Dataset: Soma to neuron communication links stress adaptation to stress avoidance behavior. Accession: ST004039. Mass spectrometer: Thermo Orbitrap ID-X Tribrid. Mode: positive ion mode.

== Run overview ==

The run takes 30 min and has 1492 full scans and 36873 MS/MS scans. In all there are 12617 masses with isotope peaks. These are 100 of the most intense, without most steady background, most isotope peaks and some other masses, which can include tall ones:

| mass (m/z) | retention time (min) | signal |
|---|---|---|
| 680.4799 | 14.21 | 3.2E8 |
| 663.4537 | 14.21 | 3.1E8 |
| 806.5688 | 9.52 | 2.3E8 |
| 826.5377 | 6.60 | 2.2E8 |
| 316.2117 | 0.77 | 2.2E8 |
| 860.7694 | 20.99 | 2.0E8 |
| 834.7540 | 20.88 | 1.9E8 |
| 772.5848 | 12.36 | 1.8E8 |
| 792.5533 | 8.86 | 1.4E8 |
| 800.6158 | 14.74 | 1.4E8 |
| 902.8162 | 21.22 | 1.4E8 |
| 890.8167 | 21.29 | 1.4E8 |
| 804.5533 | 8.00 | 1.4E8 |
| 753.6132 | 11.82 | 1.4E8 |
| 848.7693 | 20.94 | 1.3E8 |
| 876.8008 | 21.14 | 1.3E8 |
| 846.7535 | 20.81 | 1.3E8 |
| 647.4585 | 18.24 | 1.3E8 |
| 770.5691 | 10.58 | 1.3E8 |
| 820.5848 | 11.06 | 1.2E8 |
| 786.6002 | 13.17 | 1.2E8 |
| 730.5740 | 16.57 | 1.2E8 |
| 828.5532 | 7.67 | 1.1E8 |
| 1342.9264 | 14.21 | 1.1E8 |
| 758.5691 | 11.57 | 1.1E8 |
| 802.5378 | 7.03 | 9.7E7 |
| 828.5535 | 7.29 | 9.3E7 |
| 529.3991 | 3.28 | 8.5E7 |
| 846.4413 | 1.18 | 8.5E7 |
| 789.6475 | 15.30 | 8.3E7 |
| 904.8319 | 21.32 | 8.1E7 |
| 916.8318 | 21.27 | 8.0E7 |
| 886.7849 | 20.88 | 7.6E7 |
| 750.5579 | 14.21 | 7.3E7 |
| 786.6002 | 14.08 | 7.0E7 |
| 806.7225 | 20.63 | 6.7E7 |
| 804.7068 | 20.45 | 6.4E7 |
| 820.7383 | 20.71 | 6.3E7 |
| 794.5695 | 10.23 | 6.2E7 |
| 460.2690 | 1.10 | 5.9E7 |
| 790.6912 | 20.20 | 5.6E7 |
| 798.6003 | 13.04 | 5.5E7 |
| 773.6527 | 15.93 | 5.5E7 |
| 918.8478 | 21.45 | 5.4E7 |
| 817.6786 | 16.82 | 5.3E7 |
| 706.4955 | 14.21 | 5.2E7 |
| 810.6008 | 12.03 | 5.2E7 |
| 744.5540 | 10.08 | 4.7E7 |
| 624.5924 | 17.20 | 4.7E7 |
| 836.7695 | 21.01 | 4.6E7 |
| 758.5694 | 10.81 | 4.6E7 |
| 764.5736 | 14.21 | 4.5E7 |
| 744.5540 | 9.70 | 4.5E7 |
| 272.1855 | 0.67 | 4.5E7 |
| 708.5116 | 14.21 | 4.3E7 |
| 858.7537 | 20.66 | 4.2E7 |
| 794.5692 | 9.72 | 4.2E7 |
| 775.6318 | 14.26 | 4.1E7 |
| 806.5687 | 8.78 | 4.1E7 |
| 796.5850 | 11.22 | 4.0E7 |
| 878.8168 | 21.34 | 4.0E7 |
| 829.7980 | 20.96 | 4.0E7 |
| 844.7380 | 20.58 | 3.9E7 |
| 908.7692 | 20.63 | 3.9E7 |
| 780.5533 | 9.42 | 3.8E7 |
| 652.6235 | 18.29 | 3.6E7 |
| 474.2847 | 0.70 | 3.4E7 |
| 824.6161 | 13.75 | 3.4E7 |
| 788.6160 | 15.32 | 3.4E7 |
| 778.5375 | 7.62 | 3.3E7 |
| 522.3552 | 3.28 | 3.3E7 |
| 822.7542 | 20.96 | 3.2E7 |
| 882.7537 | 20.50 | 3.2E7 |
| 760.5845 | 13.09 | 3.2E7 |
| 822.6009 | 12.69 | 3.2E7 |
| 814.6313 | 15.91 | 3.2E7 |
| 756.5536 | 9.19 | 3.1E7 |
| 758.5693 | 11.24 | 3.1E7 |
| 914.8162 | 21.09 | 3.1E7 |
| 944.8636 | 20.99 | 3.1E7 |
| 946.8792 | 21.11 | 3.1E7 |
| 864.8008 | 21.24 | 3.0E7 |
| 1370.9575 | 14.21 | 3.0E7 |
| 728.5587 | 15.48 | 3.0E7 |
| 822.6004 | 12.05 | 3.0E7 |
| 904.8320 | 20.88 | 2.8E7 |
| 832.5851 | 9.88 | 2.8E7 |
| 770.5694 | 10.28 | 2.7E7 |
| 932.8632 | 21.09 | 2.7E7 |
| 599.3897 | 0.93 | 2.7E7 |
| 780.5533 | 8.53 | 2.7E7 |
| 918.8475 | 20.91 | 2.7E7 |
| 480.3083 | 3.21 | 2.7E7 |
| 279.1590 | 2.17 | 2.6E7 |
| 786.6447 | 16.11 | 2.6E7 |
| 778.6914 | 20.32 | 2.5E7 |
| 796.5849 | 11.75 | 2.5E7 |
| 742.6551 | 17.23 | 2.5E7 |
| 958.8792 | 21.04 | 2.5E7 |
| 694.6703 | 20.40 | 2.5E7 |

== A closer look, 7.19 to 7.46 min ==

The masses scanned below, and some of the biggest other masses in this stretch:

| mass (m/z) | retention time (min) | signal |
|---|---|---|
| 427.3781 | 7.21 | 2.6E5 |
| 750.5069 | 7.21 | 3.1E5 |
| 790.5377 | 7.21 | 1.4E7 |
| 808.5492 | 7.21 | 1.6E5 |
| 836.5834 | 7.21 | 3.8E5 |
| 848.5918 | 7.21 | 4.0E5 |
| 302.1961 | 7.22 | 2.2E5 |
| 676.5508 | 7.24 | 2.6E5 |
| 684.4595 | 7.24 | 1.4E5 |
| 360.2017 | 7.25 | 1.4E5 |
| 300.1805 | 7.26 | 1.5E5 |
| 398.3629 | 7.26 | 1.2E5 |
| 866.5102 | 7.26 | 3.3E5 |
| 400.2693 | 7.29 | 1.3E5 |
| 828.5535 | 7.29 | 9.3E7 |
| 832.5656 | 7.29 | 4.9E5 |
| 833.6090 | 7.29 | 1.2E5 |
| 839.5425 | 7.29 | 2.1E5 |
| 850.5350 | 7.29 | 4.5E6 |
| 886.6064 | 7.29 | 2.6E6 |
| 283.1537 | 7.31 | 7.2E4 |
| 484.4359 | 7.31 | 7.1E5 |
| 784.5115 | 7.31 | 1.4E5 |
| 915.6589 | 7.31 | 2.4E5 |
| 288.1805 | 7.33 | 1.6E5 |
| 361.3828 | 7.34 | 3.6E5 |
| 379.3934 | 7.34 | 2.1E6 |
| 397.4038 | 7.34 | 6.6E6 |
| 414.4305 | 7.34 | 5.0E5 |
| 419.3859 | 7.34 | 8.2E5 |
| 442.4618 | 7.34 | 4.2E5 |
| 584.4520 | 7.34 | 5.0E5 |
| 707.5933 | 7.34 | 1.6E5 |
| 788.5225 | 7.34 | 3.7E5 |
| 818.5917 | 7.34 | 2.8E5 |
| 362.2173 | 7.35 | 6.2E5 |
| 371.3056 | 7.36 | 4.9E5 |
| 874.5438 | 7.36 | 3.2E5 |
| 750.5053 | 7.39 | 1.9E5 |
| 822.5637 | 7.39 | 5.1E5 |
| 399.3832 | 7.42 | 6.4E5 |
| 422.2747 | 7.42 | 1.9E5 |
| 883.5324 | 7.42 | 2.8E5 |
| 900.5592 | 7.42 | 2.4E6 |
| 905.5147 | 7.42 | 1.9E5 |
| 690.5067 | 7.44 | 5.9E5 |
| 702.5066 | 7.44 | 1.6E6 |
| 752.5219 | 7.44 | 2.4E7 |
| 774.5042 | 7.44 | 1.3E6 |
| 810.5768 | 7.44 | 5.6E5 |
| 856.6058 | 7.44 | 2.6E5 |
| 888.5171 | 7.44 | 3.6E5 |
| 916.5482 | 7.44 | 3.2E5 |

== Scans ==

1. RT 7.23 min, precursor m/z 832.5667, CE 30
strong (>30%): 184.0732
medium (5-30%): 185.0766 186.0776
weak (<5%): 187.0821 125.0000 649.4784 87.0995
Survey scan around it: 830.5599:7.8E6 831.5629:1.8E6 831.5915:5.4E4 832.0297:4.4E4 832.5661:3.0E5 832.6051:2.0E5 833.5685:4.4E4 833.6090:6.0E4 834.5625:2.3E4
[M+H]+ of C44H82NO11P; a weak lead is CCCCCCC=CCCCCCCCC(=O)OCC(COP(=O)([O-])OCC[N+](C)(C)C)OC(=O)CCCCCCC1C(O)CC(O)C1C=CC(O)CCCCC or something close to it. (p = 0.51).
Assigned peaks: 184.0732 C5H15NO4P+

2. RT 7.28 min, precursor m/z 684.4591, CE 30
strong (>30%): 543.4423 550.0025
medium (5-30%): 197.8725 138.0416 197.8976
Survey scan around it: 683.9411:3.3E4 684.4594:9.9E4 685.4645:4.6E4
Fragments are those of a phosphatidylethanolamine. Mass fits PE 32:4, C37H66NO8P, as [M+H]+.

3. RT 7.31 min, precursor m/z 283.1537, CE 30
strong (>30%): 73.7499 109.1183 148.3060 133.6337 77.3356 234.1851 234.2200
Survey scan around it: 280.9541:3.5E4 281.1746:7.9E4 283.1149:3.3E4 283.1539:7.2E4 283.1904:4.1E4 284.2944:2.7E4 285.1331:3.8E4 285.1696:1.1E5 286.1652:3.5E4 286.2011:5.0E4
Tentative composition C15H23O5+. A better scan would help confirm this. Much of the strong signal is not assigned to this ion. The spectrum may be mixed.

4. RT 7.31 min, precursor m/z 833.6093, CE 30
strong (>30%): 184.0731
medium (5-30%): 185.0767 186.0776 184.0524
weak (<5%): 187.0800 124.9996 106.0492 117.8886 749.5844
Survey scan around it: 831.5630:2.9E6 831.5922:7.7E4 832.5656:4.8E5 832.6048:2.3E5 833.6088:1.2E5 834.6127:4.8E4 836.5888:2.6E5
A weak lead: PS 39:1, C45H86NO10P, [M+H]+. What was isolated is the M+1 isotope of that ion. (p = 0.67)

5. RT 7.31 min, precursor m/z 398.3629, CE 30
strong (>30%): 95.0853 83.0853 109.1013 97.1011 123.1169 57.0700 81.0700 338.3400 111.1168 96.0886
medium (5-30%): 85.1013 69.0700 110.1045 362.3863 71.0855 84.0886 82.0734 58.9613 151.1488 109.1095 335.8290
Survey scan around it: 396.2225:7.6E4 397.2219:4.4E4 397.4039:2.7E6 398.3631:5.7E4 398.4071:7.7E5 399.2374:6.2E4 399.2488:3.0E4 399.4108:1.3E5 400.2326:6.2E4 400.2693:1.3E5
Composition C24H48NO3+; not identified further. (p = 1.00).
Assigned peaks: 151.1488 C11H19+; 123.1169 C9H15+; 111.1168 C8H15+; 109.1013 C8H13+; 97.1011 C7H13+; 95.0853 C7H11+; 85.1013 C6H13+; 83.0853 C6H11+; 81.0700 C6H9+; 71.0855 C5H11+; 69.0700 C5H9+; 57.0700 C4H9+

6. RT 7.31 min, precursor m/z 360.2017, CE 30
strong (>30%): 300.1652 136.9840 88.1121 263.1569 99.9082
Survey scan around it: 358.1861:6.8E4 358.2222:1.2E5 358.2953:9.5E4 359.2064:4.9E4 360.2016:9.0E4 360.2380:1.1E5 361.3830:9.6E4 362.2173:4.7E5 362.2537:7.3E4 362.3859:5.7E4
Tentative composition C17H30NO7+. Another ion of the same compound would help confirm this. Much of the strong signal is not assigned to this ion. The spectrum may be mixed.

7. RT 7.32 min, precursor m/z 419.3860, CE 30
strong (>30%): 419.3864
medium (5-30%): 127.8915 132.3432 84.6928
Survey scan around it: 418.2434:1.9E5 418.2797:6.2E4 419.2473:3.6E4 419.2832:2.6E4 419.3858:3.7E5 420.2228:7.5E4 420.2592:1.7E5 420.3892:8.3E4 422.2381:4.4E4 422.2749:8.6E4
Composition C26H52NaO2+; not identified further. Another ion of the same compound would help confirm this.

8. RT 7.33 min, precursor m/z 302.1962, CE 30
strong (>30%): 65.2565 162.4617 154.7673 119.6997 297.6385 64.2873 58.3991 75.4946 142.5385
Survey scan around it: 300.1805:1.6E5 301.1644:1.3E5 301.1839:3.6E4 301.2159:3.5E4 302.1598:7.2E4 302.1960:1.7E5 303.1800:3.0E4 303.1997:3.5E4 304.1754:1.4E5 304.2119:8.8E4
Tentative composition C15H28NO5+. A better scan would help confirm this. Much of the strong signal is not assigned to this ion.

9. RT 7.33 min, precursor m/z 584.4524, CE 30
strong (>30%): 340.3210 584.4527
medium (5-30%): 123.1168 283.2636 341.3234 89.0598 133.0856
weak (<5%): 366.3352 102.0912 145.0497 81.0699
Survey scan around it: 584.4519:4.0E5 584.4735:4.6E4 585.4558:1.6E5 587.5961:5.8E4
C33H62NO7+; most likely C33H61NO7 as [M+H]+. No structure assigned. (p = 0.91).
Structure candidates for C33H61NO7 [M+H]+, most likely first: 0.19 CCCCCCCCCCCCCCCC(=O)OCCN1C(C)(C)CC(OC(=O)CCC(=O)OCCO)CC1(C)C (in silico); 0.81 other
Assigned peaks: 584.4527 C33H62NO7+ (precursor); 366.3352 C23H44NO2+; 340.3210 C21H42NO2+; 283.2636 C18H35O2+; 145.0497 C6H9O4+; 123.1168 C9H15+; 102.0912 C5H12NO+

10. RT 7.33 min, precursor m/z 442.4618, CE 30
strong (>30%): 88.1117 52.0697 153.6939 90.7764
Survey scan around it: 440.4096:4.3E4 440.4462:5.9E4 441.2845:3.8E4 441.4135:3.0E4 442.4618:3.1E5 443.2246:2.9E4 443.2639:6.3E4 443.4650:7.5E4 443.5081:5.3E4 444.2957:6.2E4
Tentative composition C28H60NO2+. A better scan would help confirm this. Much of the strong signal is not assigned to this ion.

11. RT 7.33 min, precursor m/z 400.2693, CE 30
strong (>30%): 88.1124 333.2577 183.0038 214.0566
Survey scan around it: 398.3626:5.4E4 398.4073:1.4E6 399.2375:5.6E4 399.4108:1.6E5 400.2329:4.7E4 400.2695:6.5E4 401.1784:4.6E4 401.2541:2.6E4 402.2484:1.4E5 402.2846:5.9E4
Tentative composition C21H38NO6+. Much of the strong signal is not assigned to this ion.

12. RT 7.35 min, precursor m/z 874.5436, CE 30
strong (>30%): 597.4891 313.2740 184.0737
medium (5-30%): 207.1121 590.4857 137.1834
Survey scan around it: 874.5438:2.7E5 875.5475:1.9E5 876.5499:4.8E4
The ion is best explained as C45H81NO13P+.
Assigned peaks: 597.4891 C42H63NO+•; 313.2740 C19H37O3+; 184.0737 C5H15NO4P+

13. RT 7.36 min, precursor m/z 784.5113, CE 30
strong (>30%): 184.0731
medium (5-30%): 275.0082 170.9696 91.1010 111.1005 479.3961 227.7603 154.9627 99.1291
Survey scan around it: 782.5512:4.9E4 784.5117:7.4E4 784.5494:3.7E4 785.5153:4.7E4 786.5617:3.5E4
A weak lead: PC 34:5;O2, C42H74NO10P, [M+H]+. (p = 0.63).
Assigned peaks: 184.0731 C5H15NO4P+; 170.9696 C2H4O7P+

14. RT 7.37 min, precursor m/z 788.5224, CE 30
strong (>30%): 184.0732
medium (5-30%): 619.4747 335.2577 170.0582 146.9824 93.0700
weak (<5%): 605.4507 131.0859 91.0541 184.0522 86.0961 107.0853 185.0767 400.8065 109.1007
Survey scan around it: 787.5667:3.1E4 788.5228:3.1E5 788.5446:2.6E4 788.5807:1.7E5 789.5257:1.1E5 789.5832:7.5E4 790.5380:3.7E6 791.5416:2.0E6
Tentative composition C45H75NO8P+. (p = 0.89). Likely class: Glycerophospholipids.
Assigned peaks: 619.4747 C44H61NO+•; 335.2577 C21H35O3+; 184.0732 C5H15NO4P+; 170.0582 C4H13NO4P+; 131.0859 C10H11+; 93.0700 C7H9+; 91.0541 C7H7+

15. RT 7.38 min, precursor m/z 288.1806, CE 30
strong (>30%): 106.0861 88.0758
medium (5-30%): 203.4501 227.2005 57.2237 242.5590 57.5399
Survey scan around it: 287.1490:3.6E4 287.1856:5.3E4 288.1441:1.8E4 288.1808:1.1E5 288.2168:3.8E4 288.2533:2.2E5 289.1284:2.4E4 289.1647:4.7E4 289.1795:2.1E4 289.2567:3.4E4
Composition C14H26NO5+; not identified further. A better scan would help confirm this. (p = 0.96) The spectrum may be mixed.
Assigned peaks: 106.0861 C4H12NO2+ loss of C10H14O3; 88.0758 C4H10NO+

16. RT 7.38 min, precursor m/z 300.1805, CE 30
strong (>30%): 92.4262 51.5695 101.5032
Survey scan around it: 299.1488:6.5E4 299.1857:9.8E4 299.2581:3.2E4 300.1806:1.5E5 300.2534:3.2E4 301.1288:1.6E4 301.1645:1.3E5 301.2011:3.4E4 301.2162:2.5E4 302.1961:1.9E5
Tentative composition C15H26NO5+. A better scan would help confirm this. Much of the strong signal is not assigned to this ion.

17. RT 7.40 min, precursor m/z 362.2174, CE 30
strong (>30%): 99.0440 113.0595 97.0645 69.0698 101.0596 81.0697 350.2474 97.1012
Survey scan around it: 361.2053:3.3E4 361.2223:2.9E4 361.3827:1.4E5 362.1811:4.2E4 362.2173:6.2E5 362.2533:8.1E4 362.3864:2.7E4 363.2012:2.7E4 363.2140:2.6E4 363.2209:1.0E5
Composition C17H32NO7+; not identified further. A better scan would help confirm this. (p = 0.95).
Assigned peaks: 113.0595 C6H9O2+; 101.0596 C5H9O2+; 99.0440 C5H7O2+; 97.1012 C7H13+; 97.0645 C6H9O+; 81.0697 C6H9+; 69.0698 C5H9+

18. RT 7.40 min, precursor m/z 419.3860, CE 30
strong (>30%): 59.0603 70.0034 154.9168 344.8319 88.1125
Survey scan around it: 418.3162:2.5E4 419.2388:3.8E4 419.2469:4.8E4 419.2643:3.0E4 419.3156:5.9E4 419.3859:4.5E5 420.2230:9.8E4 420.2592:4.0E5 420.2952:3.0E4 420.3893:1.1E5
Composition C26H52NaO2+; not identified further. Another ion of the same compound would help confirm this. Much of the strong signal is not assigned to this ion.

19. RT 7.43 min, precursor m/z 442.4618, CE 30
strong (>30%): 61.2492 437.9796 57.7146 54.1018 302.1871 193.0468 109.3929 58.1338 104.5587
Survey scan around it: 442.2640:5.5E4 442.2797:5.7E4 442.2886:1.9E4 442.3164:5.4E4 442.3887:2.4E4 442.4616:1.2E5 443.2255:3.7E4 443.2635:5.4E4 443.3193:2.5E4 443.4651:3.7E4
Tentative composition C28H60NO2+. Much of the strong signal is not assigned to this ion. The spectrum may be mixed.

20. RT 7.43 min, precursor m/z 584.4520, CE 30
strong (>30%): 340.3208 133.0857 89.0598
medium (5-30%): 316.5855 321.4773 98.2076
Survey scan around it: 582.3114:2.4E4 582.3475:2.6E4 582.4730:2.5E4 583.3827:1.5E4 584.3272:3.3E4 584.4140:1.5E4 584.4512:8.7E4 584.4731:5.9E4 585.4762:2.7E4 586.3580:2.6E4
A weak lead: HexCer 27:1;O2, C33H63NO8, [M+H-H2O]+. A better scan would help confirm this. (p = 0.52) The spectrum may be mixed.
Assigned peaks: 340.3208 C21H42NO2+

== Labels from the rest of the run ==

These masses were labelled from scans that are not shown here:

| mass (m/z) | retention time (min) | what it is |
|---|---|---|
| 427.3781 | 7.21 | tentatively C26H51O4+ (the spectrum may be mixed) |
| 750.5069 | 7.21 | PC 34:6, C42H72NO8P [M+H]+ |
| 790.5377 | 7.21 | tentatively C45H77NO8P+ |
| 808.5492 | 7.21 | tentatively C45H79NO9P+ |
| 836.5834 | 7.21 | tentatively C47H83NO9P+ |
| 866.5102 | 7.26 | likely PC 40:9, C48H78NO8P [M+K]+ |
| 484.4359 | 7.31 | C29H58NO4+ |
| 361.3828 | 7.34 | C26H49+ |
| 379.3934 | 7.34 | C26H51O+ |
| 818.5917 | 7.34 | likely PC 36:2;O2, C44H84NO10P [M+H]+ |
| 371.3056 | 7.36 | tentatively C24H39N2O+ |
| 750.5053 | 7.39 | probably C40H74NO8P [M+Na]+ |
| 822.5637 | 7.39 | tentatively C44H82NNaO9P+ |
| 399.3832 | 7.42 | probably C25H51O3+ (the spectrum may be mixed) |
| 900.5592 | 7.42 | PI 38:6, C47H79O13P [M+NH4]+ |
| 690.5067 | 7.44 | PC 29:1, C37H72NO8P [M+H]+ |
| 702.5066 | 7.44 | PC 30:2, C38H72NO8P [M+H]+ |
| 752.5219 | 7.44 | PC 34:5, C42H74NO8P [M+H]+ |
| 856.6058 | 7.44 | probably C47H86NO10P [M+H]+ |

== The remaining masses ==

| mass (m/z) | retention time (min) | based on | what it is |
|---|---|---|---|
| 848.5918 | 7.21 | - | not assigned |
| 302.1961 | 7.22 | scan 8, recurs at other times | tentatively C15H28NO5+ (the spectrum may be mixed) (perhaps background, or a peak's tail) |
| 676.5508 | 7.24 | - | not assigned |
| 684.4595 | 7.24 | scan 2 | PE 32:4, C37H66NO8P [M+H]+ |
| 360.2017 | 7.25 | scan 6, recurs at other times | tentatively C17H30NO7+ (the spectrum may be mixed) (perhaps background, or a peak's tail) |
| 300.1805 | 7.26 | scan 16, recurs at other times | tentatively C15H26NO5+ (the spectrum may be mixed) (perhaps background, or a peak's tail) |
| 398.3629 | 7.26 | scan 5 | C24H48NO3+ |
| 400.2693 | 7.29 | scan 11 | tentatively C21H38NO6+ (the spectrum may be mixed) |
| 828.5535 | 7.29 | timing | probably [M+H]+ of the molecule that gives 866.5102 (likely PC 40:9) |
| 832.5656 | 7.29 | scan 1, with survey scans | probably an isotope peak of 828.5535, and not the ion that its scan alone suggests |
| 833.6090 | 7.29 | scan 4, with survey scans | probably an isotope peak of 832.6045 |
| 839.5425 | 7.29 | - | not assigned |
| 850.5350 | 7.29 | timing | probably [M+Na]+ of the molecule that gives 866.5102 (likely PC 40:9) |
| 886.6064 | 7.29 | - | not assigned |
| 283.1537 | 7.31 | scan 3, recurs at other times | tentatively C15H23O5+ (the spectrum may be mixed) (perhaps background, or a peak's tail) |
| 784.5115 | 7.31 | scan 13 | tentatively PC 34:5;O2, C42H74NO10P [M+H]+ |
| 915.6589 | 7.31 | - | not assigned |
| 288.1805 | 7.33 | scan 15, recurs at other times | probably C14H26NO5+ (the spectrum may be mixed) (perhaps background, or a peak's tail) |
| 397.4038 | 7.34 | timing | probably [M+H]+ of the molecule that gives 419.3859 (C26H52O2) |
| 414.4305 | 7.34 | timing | probably [M+NH4]+ of the molecule that gives 419.3859 (C26H52O2) |
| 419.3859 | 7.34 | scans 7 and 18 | probably C26H52NaO2+, which with 397.4038 and 414.4305 fits [M+Na]+ of C26H52O2 |
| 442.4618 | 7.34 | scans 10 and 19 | tentatively C28H60NO2+ (the spectrum may be mixed) |
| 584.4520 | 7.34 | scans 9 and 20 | tentatively HexCer 27:1;O2, C33H63NO8 [M+H-H2O]+ (the spectrum may be mixed) |
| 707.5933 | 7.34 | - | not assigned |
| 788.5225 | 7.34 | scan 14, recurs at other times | tentatively C45H75NO8P+ (perhaps background, or a peak's tail) |
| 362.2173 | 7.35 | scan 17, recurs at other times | probably C17H32NO7+ (perhaps background, or a peak's tail) |
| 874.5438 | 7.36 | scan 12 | C45H81NO13P+ |
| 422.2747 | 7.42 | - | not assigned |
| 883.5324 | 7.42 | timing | probably [M+H]+ of the molecule that gives 900.5592 (PI 38:6) |
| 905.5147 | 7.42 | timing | probably [M+Na]+ of the molecule that gives 900.5592 (PI 38:6) |
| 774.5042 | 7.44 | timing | probably [M+Na]+ of the molecule that gives 752.5219 (PC 34:5) |
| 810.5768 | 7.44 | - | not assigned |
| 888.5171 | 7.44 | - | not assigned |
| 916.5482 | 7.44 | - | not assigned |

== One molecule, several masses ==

- At 7.26 min, 3 masses probably come from one molecule, likely PC 40:9 (C48H78NO8P): 866.5102 [M+K]+, 828.5535 [M+H]+ and 850.5350 [M+Na]+.
- At 7.34 min, 3 masses probably come from one molecule, C26H52O2: 419.3859 [M+Na]+, 397.4038 [M+H]+ and 414.4305 [M+NH4]+.
- At 7.42 min, 3 masses probably come from one molecule, PI 38:6 (C47H79O13P): 900.5592 [M+NH4]+, 883.5324 [M+H]+ and 905.5147 [M+Na]+.
- At 7.44 min, 2 masses probably come from one molecule, PC 34:5 (C42H74NO8P): 752.5219 [M+H]+ and 774.5042 [M+Na]+.